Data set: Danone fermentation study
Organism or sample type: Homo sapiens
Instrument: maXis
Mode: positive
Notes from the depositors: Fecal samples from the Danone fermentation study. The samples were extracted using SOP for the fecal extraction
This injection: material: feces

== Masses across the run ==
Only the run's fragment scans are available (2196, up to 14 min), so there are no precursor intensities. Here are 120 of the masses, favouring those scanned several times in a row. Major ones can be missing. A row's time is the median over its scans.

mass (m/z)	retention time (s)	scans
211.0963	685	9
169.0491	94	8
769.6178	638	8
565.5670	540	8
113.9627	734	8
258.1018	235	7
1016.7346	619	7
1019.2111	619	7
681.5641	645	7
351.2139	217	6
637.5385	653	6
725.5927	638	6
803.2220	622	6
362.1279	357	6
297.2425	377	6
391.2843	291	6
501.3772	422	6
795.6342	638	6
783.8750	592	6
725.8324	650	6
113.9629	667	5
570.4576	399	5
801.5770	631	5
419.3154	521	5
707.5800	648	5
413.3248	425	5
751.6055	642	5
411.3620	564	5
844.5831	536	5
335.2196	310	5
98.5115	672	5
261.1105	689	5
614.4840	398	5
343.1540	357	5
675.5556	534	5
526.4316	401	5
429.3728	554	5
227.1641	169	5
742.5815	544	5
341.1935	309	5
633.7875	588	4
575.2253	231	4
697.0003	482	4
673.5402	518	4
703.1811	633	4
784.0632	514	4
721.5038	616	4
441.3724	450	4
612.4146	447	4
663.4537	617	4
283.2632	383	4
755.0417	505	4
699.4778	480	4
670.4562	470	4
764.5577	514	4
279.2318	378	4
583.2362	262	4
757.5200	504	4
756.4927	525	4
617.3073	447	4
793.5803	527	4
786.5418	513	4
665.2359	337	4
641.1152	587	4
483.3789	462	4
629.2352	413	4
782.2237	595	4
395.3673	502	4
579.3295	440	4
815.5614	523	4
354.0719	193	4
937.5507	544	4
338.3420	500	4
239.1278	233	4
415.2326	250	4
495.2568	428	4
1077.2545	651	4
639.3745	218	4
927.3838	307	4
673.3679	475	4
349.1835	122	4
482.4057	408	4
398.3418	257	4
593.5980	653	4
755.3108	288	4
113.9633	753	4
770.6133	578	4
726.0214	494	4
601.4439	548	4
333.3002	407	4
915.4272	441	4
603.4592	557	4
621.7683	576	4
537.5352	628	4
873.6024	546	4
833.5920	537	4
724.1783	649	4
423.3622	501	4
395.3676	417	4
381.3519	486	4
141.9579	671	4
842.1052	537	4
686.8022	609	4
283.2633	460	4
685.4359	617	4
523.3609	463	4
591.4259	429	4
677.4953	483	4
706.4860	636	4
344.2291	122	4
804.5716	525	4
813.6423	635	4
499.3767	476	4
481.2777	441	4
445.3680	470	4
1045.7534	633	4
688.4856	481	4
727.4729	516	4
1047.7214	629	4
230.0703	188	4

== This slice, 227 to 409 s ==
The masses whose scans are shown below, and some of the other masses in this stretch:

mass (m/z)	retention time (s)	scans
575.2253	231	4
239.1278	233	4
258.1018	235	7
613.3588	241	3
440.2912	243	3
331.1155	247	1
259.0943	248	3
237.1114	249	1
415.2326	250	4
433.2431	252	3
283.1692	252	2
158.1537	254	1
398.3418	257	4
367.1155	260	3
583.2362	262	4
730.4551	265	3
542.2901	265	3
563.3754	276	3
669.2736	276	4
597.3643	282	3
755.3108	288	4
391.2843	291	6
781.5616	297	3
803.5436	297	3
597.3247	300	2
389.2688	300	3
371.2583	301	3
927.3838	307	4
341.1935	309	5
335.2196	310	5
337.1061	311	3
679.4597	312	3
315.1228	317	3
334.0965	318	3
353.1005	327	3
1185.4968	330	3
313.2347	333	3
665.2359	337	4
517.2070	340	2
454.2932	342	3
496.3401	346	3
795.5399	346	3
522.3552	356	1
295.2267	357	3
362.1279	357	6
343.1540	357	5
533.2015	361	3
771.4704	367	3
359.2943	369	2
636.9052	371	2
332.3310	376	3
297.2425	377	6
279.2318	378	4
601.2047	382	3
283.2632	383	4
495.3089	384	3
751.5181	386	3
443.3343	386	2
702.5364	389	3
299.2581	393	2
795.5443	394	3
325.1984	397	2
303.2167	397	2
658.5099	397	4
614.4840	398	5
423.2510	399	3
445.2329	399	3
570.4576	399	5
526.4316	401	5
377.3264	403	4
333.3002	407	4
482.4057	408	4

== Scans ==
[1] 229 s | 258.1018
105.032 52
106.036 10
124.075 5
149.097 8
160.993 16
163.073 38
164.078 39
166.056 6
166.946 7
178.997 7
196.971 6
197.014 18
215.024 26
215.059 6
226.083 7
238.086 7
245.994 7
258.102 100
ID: Probably not a sample metabolite as such: calcium adduct ion, CaC10H20NO4+. Confidence 0.52.

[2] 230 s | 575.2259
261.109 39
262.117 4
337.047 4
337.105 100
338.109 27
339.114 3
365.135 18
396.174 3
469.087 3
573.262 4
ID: Best ion formula, uncertain: C31H36NaO9+.

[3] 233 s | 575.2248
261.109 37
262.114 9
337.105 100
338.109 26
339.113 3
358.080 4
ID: Best ion formula, uncertain: C31H36NaO9+. Confidence 0.60.
Annotated peaks:
  261.109: C13H18NaO4+
  337.105: C20H17O5+

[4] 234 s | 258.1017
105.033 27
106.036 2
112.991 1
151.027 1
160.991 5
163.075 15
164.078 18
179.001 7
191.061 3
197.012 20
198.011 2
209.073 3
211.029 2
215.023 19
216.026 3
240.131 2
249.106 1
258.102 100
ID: Probably not a sample metabolite as such: calcium adduct ion, CaC10H20NO4+. Confidence 0.52.

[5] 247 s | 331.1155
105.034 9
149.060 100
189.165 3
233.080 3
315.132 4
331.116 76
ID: Ion C16H20NaO6+, likely [M+Na]+ of C16H20O6; structure open. Confidence 0.78.
Annotated peaks:
  105.034: C7H5O+
  149.060: C9H9O2+
  331.116: C16H20NaO6+ precursor
Structure candidates for C16H20O6 [M+Na]+, most likely first:
  2-[2-(2-prop-2-enoyloxyethoxy)ethoxy]ethyl benzoate, C=CC(=O)OCCOCCOCCOC(=O)c1ccccc1: 9%
  CCOC(=O)CC1(C2(c3ccccc3)OCCO2)OCCO1: 8%
  none of these: 83%

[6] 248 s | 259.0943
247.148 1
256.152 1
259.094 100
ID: Best ion formula, uncertain: C13H16NaO4+. This scan alone may not settle the call.

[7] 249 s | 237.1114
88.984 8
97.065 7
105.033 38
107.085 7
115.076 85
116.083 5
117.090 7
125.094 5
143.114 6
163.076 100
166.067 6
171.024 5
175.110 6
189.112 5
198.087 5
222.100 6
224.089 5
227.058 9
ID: Ion C13H17O4+, likely [M+H]+ of C13H16O4; structure open. Confidence 0.89. Likely class: Benzene and substituted derivatives. This scan alone may not settle the call.
Annotated peaks:
  97.065: C6H9O+
  105.033: C7H5O+
  107.085: C8H11+
  115.076: C6H11O2+
  117.090: C6H13O2+
  175.110: C12H15O+ (CH2O3 lost)

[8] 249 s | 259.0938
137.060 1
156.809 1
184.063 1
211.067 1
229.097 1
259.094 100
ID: Comes out with scan 7, and the two masses fit one molecule, C13H16O4, as [M+H]+ there and [M+Na]+ here. The ion is then C13H16NaO4+.

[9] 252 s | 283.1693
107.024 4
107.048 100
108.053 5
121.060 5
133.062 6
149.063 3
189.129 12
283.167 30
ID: Ion C19H23O2+, likely [M+H]+ of C19H22O2; structure open. This scan alone may not settle the call. Confidence 0.73.
Annotated peaks:
  107.048: C7H7O+
  283.167: C19H23O2+ precursor

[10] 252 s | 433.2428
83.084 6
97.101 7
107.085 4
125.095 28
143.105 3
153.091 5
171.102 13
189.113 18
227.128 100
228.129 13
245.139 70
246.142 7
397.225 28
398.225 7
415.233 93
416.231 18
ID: Best ion formula, uncertain: C21H37O9+. This scan alone may not settle the call.

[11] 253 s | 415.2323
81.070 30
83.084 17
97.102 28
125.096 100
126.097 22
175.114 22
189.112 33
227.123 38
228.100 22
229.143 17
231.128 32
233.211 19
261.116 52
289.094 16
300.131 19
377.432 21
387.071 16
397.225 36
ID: By mass alone: 125.096 C8H13O+, 81.070 C6H9+.

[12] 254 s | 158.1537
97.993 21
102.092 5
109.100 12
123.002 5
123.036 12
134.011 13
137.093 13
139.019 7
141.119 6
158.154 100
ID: Best ion formula, uncertain: C9H20NO+. This scan alone may not settle the call.

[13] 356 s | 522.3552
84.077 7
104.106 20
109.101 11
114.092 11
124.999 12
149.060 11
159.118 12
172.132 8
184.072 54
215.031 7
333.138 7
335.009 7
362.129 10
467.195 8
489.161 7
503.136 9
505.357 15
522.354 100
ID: LPC 18:1, C26H52NO7P, [M+H]+; lysophosphatidylcholine by its class-specific fragments.
Annotated peaks:
  109.101: C8H13+
  124.999: C2H6O4P+
  149.060: C9H9O2+
  172.132: C9H18NO2+
  215.031: C5H12O7P+
  522.354: C26H53NO7P+ precursor

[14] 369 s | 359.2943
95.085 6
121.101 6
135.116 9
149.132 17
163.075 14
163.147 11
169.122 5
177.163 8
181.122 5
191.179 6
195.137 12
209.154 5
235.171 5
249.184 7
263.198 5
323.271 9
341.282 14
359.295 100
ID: Composition C24H39O2+; not identified further. Confidence 1.00. Likely class: Steroids and steroid derivatives.
Annotated peaks:
  95.085: C7H11+
  121.101: C9H13+
  135.116: C10H15+
  149.132: C11H17+
  163.075: C10H11O2+
  163.147: C12H19+
  169.122: C10H17O2+
  177.163: C13H21+
  181.122: C11H17O2+
  191.179: C14H23+
  195.137: C12H19O2+
  209.154: C13H21O2+
  249.184: C16H25O2+
  323.271: C24H35+ (2 H2O lost)
  341.282: C24H37O+ (H2O lost)
  359.295: C24H39O2+ precursor

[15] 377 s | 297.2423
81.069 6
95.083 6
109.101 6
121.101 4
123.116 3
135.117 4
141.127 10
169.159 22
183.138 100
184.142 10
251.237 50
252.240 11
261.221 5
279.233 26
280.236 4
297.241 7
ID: Best ion formula, uncertain: C18H33O3+. This scan alone may not settle the call. Confidence 0.88.
Annotated peaks:
  81.069: C6H9+
  109.101: C8H13+
  121.101: C9H13+
  141.127: C9H17O+
  169.159: C11H21O+
  183.138: C11H19O2+
  261.221: C18H29O+ (2 H2O lost)
  297.241: C18H33O3+ precursor

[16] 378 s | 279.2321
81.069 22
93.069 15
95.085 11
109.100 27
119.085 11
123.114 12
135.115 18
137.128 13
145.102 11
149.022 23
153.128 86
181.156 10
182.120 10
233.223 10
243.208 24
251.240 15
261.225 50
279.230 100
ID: Composition C18H31O2+; not identified further. This scan alone may not settle the call.

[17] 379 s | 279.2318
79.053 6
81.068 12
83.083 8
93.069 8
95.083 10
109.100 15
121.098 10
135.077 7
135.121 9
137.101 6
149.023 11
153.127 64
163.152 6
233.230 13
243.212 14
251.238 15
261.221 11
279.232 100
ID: Composition C18H31O2+; not identified further. This scan alone may not settle the call.

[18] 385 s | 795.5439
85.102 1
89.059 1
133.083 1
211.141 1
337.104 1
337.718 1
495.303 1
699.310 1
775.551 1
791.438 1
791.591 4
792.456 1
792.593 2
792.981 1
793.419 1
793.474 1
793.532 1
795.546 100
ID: Best ion formula, uncertain: C39H80NaO14+. This ion alone may not settle the call.

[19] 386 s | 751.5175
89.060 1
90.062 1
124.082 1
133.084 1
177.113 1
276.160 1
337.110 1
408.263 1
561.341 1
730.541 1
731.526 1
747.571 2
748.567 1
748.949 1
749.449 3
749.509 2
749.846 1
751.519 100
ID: Best ion formula, uncertain: C37H76NaO13+. This ion alone may not settle the call.

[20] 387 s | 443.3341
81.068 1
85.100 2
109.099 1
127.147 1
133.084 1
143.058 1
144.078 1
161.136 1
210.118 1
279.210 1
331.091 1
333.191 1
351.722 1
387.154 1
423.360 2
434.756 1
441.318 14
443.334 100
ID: Composition C23H48NaO6+; not identified further. This ion alone may not settle the call.

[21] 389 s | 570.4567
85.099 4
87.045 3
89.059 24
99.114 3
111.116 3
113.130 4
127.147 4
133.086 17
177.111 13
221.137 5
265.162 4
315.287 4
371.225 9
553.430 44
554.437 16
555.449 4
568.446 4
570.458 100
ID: Best ion formula, uncertain: C29H64NO9+. The call may need more than this one scan. Confidence 0.62.
Annotated peaks:
  89.059: C4H9O2+
  111.116: C8H15+
  127.147: C9H19+
  133.086: C6H13O3+
  177.111: C8H17O4+
  221.137: C10H21O5+
  371.225: C16H35O9+
  553.430: C29H61O9+ (NH3 lost)
  570.458: C29H64NO9+ precursor
Structure candidates for C29H60O9 [M+NH4]+, most likely first:
  CCCCCCCCCCCCCOCCOCCOCCOCCOCCOCCOCCOCCO: 22%
  CC(C)CCCCCCCCCCOCCOCCOCCOCCOCCOCCOCCOCCO: 6%
  none of these: 72%

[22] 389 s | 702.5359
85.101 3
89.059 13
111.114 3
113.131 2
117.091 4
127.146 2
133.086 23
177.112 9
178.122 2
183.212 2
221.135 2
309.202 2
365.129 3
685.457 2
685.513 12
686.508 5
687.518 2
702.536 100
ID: Tentatively CCCCCCCCCCCCCOCCOCCOCCOCCOCCOCCOCCOCCOCCOCCOCCO or a related isomer (C35H72O12, [M+NH4]+). Confidence 0.51. Likely class: Organooxygen compounds.
Annotated peaks:
  85.101: C6H13+
  89.059: C4H9O2+
  117.091: C6H13O2+
  133.086: C6H13O3+
  177.112: C8H17O4+
  178.122: C11H16NO+
  702.536: C35H76NO12+ precursor
Structure candidates for C35H72O12 [M+NH4]+, most likely first:
  CCCCCCCCCCCCCOCCOCCOCCOCCOCCOCCOCCOCCOCCOCCOCCO: 41%
  CC(C)CCCCCCCCCCOCCOCCOCCOCCOCCOCCOCCOCCOCCOCCOCCO: 7%
  none of these: 52%

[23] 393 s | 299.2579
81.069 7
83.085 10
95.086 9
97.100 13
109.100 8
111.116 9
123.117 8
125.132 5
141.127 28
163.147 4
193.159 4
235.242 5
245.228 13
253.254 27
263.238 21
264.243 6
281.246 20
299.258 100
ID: Ion C18H35O3+, likely [M+H]+ of C18H34O3; structure open. Confidence 0.88.
Annotated peaks:
  81.069: C6H9+
  83.085: C6H11+
  95.086: C7H11+
  109.100: C8H13+
  111.116: C8H15+
  123.117: C9H15+
  125.132: C9H17+
  141.127: C9H17O+
  163.147: C12H19+
  235.242: C17H31+ (CH2O2 + H2O lost)
  281.246: C18H33O2+ (H2O lost)
  299.258: C18H35O3+ precursor
Structure candidates for C18H34O3 [M+H]+, most likely first:
  10-Oxooctadecanoic acid, CCCCCCCCC(=O)CCCCCCCCC(=O)O: 26%
  FA 18:1+1O, CCCCCCCCC1OC1CCCCCCCC(=O)O: 5%
  none of these: 69%

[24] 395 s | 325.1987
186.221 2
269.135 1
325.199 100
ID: Composition C16H30NaO5+; not identified further. This ion alone may not settle the call.

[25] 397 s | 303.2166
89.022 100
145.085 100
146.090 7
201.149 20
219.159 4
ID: Likely dibutyl 2-butoxybutanedioate, CCCCOC(=O)CC(OCCCC)C(=O)OCCCC (C16H30O5, [M+H]+). Confidence 0.72.
Annotated peaks:
  89.022: C3H5O3+
  145.085: C7H13O3+
  201.149: C11H21O3+
Structure candidates for C16H30O5 [M+H]+, most likely first:
  dibutyl 2-butoxybutanedioate, CCCCOC(=O)CC(OCCCC)C(=O)OCCCC: 72%
  bis(2-methylpropyl) 2-(2-methylpropoxy)butanedioate, CC(C)COC(=O)CC(OCC(C)C)C(=O)OCC(C)C: 3%
  none of these: 25%

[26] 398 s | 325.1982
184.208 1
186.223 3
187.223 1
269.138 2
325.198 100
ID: Elutes with scan 25, and together they fit one molecule, C16H30O5, as [M+H]+ there and [M+Na]+ here. So this ion is probably C16H30NaO5+.

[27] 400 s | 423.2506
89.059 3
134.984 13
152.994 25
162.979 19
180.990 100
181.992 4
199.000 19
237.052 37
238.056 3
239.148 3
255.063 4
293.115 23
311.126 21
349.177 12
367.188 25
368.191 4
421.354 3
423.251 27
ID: Likely dibutyl 2-dibutoxyphosphorylbutanedioate, CCCCOC(=O)CC(C(=O)OCCCC)P(=O)(OCCCC)OCCCC (C20H39O7P, [M+H]+). Confidence 0.76.
Annotated peaks:
  134.984: C3H4O4P+
  152.994: C3H6O5P+
  162.979: C4H4O5P+
  180.990: C4H6O6P+
  199.000: C4H8O7P+
  237.052: C8H14O6P+
  255.063: C8H16O7P+
  349.177: C16H30O6P+ (C4H10O lost)
  423.251: C20H40O7P+ precursor
Structure candidates for C20H39O7P [M+H]+, most likely first:
  dibutyl 2-dibutoxyphosphorylbutanedioate, CCCCOC(=O)CC(C(=O)OCCCC)P(=O)(OCCCC)OCCCC: 76%
  none of these: 24%

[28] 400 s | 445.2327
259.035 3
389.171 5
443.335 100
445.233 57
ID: Elutes with scan 27, and the two masses fit one molecule, C20H39O7P, as [M+H]+ there and [M+Na]+ here. The ion is then C20H39NaO7P+.

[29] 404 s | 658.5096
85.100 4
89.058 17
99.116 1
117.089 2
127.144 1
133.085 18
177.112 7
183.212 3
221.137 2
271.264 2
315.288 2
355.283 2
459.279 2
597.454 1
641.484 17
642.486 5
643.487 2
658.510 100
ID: Tentatively C13-Alcohol-10-ethoxylate, CCCCCCCCCCCCCOCCOCCOCCOCCOCCOCCOCCOCCOCCOCCO or a related isomer (C33H68O11, [M+NH4]+). Confidence 0.52. Likely class: Organooxygen compounds.
Annotated peaks:
  89.058: C4H9O2+
  99.116: C7H15+
  133.085: C6H13O3+
  177.112: C8H17O4+
  221.137: C10H21O5+
  315.288: C19H39O3+
  355.283: C21H39O4+
  459.279: C20H43O11+
  597.454: C31H65O10+ (C2H7NO lost)
  658.510: C33H72NO11+ precursor
Structure candidates for C33H68O11 [M+NH4]+, most likely first:
  C13-Alcohol-10-ethoxylate, CCCCCCCCCCCCCOCCOCCOCCOCCOCCOCCOCCOCCOCCOCCO: 40%
  CC(C)CCCCCCCCCCOCCOCCOCCOCCOCCOCCOCCOCCOCCOCCO: 7%
  none of these: 53%

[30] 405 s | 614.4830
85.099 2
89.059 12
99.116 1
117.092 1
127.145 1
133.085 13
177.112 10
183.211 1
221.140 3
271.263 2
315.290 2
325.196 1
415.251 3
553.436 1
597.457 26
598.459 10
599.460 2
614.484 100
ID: Tentatively CCCCCCCCCCCCCOCCOCCOCCOCCOCCOCCOCCOCCOCCO or a related isomer (C31H64O10, [M+NH4]+). Confidence 0.51. Likely class: Organooxygen compounds.
Annotated peaks:
  89.059: C4H9O2+
  99.116: C7H15+
  133.085: C6H13O3+
  177.112: C8H17O4+
  183.211: C13H27+
  271.263: C17H35O2+
  597.457: C31H65O10+ (NH3 lost)
  614.484: C31H68NO10+ precursor
Structure candidates for C31H64O10 [M+NH4]+, most likely first:
  CCCCCCCCCCCCCOCCOCCOCCOCCOCCOCCOCCOCCOCCO: 37%
  CC(C)CCCCCCCCCCOCCOCCOCCOCCOCCOCCOCCOCCOCCO: 6%
  CCCCCCCCCCC(C)COCCOCCOCCOCCOCCOCCOCCOCCOCCO: 4%
  none of these: 53%

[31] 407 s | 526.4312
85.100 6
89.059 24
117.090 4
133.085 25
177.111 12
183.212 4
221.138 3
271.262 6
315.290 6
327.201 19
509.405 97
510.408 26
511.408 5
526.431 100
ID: Ion C27H60NO8+, likely [M+NH4]+ of C27H56O8; structure open.

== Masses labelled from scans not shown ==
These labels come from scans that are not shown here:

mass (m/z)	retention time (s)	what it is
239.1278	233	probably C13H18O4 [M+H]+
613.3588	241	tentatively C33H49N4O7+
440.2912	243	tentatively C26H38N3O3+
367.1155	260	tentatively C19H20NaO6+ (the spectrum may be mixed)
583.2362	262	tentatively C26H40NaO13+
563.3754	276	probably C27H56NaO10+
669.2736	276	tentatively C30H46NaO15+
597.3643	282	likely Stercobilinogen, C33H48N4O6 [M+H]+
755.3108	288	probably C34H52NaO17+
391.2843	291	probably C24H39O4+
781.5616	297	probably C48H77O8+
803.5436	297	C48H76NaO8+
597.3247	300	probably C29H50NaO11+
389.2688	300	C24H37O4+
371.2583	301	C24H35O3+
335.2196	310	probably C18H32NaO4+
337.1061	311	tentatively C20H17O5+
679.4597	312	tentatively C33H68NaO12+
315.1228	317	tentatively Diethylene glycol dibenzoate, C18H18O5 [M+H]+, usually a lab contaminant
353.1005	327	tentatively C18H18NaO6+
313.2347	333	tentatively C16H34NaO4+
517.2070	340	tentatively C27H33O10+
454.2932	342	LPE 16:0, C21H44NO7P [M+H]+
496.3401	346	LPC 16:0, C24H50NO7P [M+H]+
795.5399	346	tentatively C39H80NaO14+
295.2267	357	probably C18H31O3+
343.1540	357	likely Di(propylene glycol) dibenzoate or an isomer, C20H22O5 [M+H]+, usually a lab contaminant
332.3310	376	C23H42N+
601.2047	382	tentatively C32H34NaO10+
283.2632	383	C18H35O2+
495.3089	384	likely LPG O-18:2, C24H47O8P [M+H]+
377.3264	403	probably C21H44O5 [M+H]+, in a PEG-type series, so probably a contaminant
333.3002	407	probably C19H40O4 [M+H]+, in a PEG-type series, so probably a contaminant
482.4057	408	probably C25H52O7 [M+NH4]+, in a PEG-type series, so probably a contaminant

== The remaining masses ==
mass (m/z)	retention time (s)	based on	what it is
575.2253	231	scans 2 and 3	tentatively C31H36NaO9+
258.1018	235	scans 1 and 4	probably a calcium adduct ion
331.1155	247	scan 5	probably C16H20O6 [M+Na]+
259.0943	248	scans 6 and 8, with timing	probably [M+Na]+ of the molecule that gives 237.1114 (C13H16O4)
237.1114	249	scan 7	probably C13H16O4 [M+H]+
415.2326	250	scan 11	unknown
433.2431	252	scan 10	tentatively C21H37O9+
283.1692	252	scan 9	probably C19H22O2 [M+H]+
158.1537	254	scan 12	tentatively C9H20NO+
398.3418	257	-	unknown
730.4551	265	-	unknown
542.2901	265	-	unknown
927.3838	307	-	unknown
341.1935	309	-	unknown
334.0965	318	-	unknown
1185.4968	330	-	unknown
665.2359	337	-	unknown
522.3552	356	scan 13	LPC 18:1, C26H52NO7P [M+H]+
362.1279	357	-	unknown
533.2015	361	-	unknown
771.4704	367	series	probably a PEG-type polymer or detergent, in a series with steps of C2H4O
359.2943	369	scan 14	C24H39O2+
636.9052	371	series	probably a PEG-type polymer or detergent, in a series with steps of C2H4O
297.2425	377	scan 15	tentatively C18H33O3+
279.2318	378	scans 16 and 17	probably C18H31O2+
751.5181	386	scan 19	tentatively C37H76NaO13+
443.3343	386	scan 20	probably C23H48NaO6+
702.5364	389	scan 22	tentatively CCCCCCCCCCCCCOCCOCCOCCOCCOCCOCCOCCOCCOCCOCCOCCO or an isomer, C35H72O12 [M+NH4]+, usually a lab contaminant
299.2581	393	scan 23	probably C18H34O3 [M+H]+
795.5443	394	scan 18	tentatively C39H80NaO14+
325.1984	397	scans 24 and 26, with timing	probably [M+Na]+ of the molecule that gives 303.2167 (likely dibutyl 2-butoxybutanedioate), usually a lab contaminant
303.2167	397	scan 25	likely dibutyl 2-butoxybutanedioate, C16H30O5 [M+H]+, usually a lab contaminant
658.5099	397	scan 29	tentatively C13-Alcohol-10-ethoxylate or an isomer, C33H68O11 [M+NH4]+, usually a lab contaminant
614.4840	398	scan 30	tentatively CCCCCCCCCCCCCOCCOCCOCCOCCOCCOCCOCCOCCOCCO or an isomer, C31H64O10 [M+NH4]+, usually a lab contaminant
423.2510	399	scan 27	likely dibutyl 2-dibutoxyphosphorylbutanedioate, C20H39O7P [M+H]+, usually a lab contaminant
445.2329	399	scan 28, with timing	probably [M+Na]+ of the molecule that gives 423.2510 (likely dibutyl 2-dibutoxyphosphorylbutanedioate), usually a lab contaminant
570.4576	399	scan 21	tentatively C29H64NO9+, in a PEG-type series, so probably a contaminant
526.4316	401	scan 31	probably C27H56O8 [M+NH4]+, in a PEG-type series, so probably a contaminant

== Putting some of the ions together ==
- At 249 s, 2 masses probably come from one molecule, C13H16O4: 237.1114 [M+H]+ and 259.0943 [M+Na]+.
- At 397 s, 2 masses probably come from one molecule, likely dibutyl 2-butoxybutanedioate (C16H30O5), usually a lab contaminant: 303.2167 [M+H]+ and 325.1984 [M+Na]+.
- At 399 s, 2 masses probably come from one molecule, likely dibutyl 2-dibutoxyphosphorylbutanedioate (C20H39O7P), usually a lab contaminant: 423.2510 [M+H]+ and 445.2329 [M+Na]+.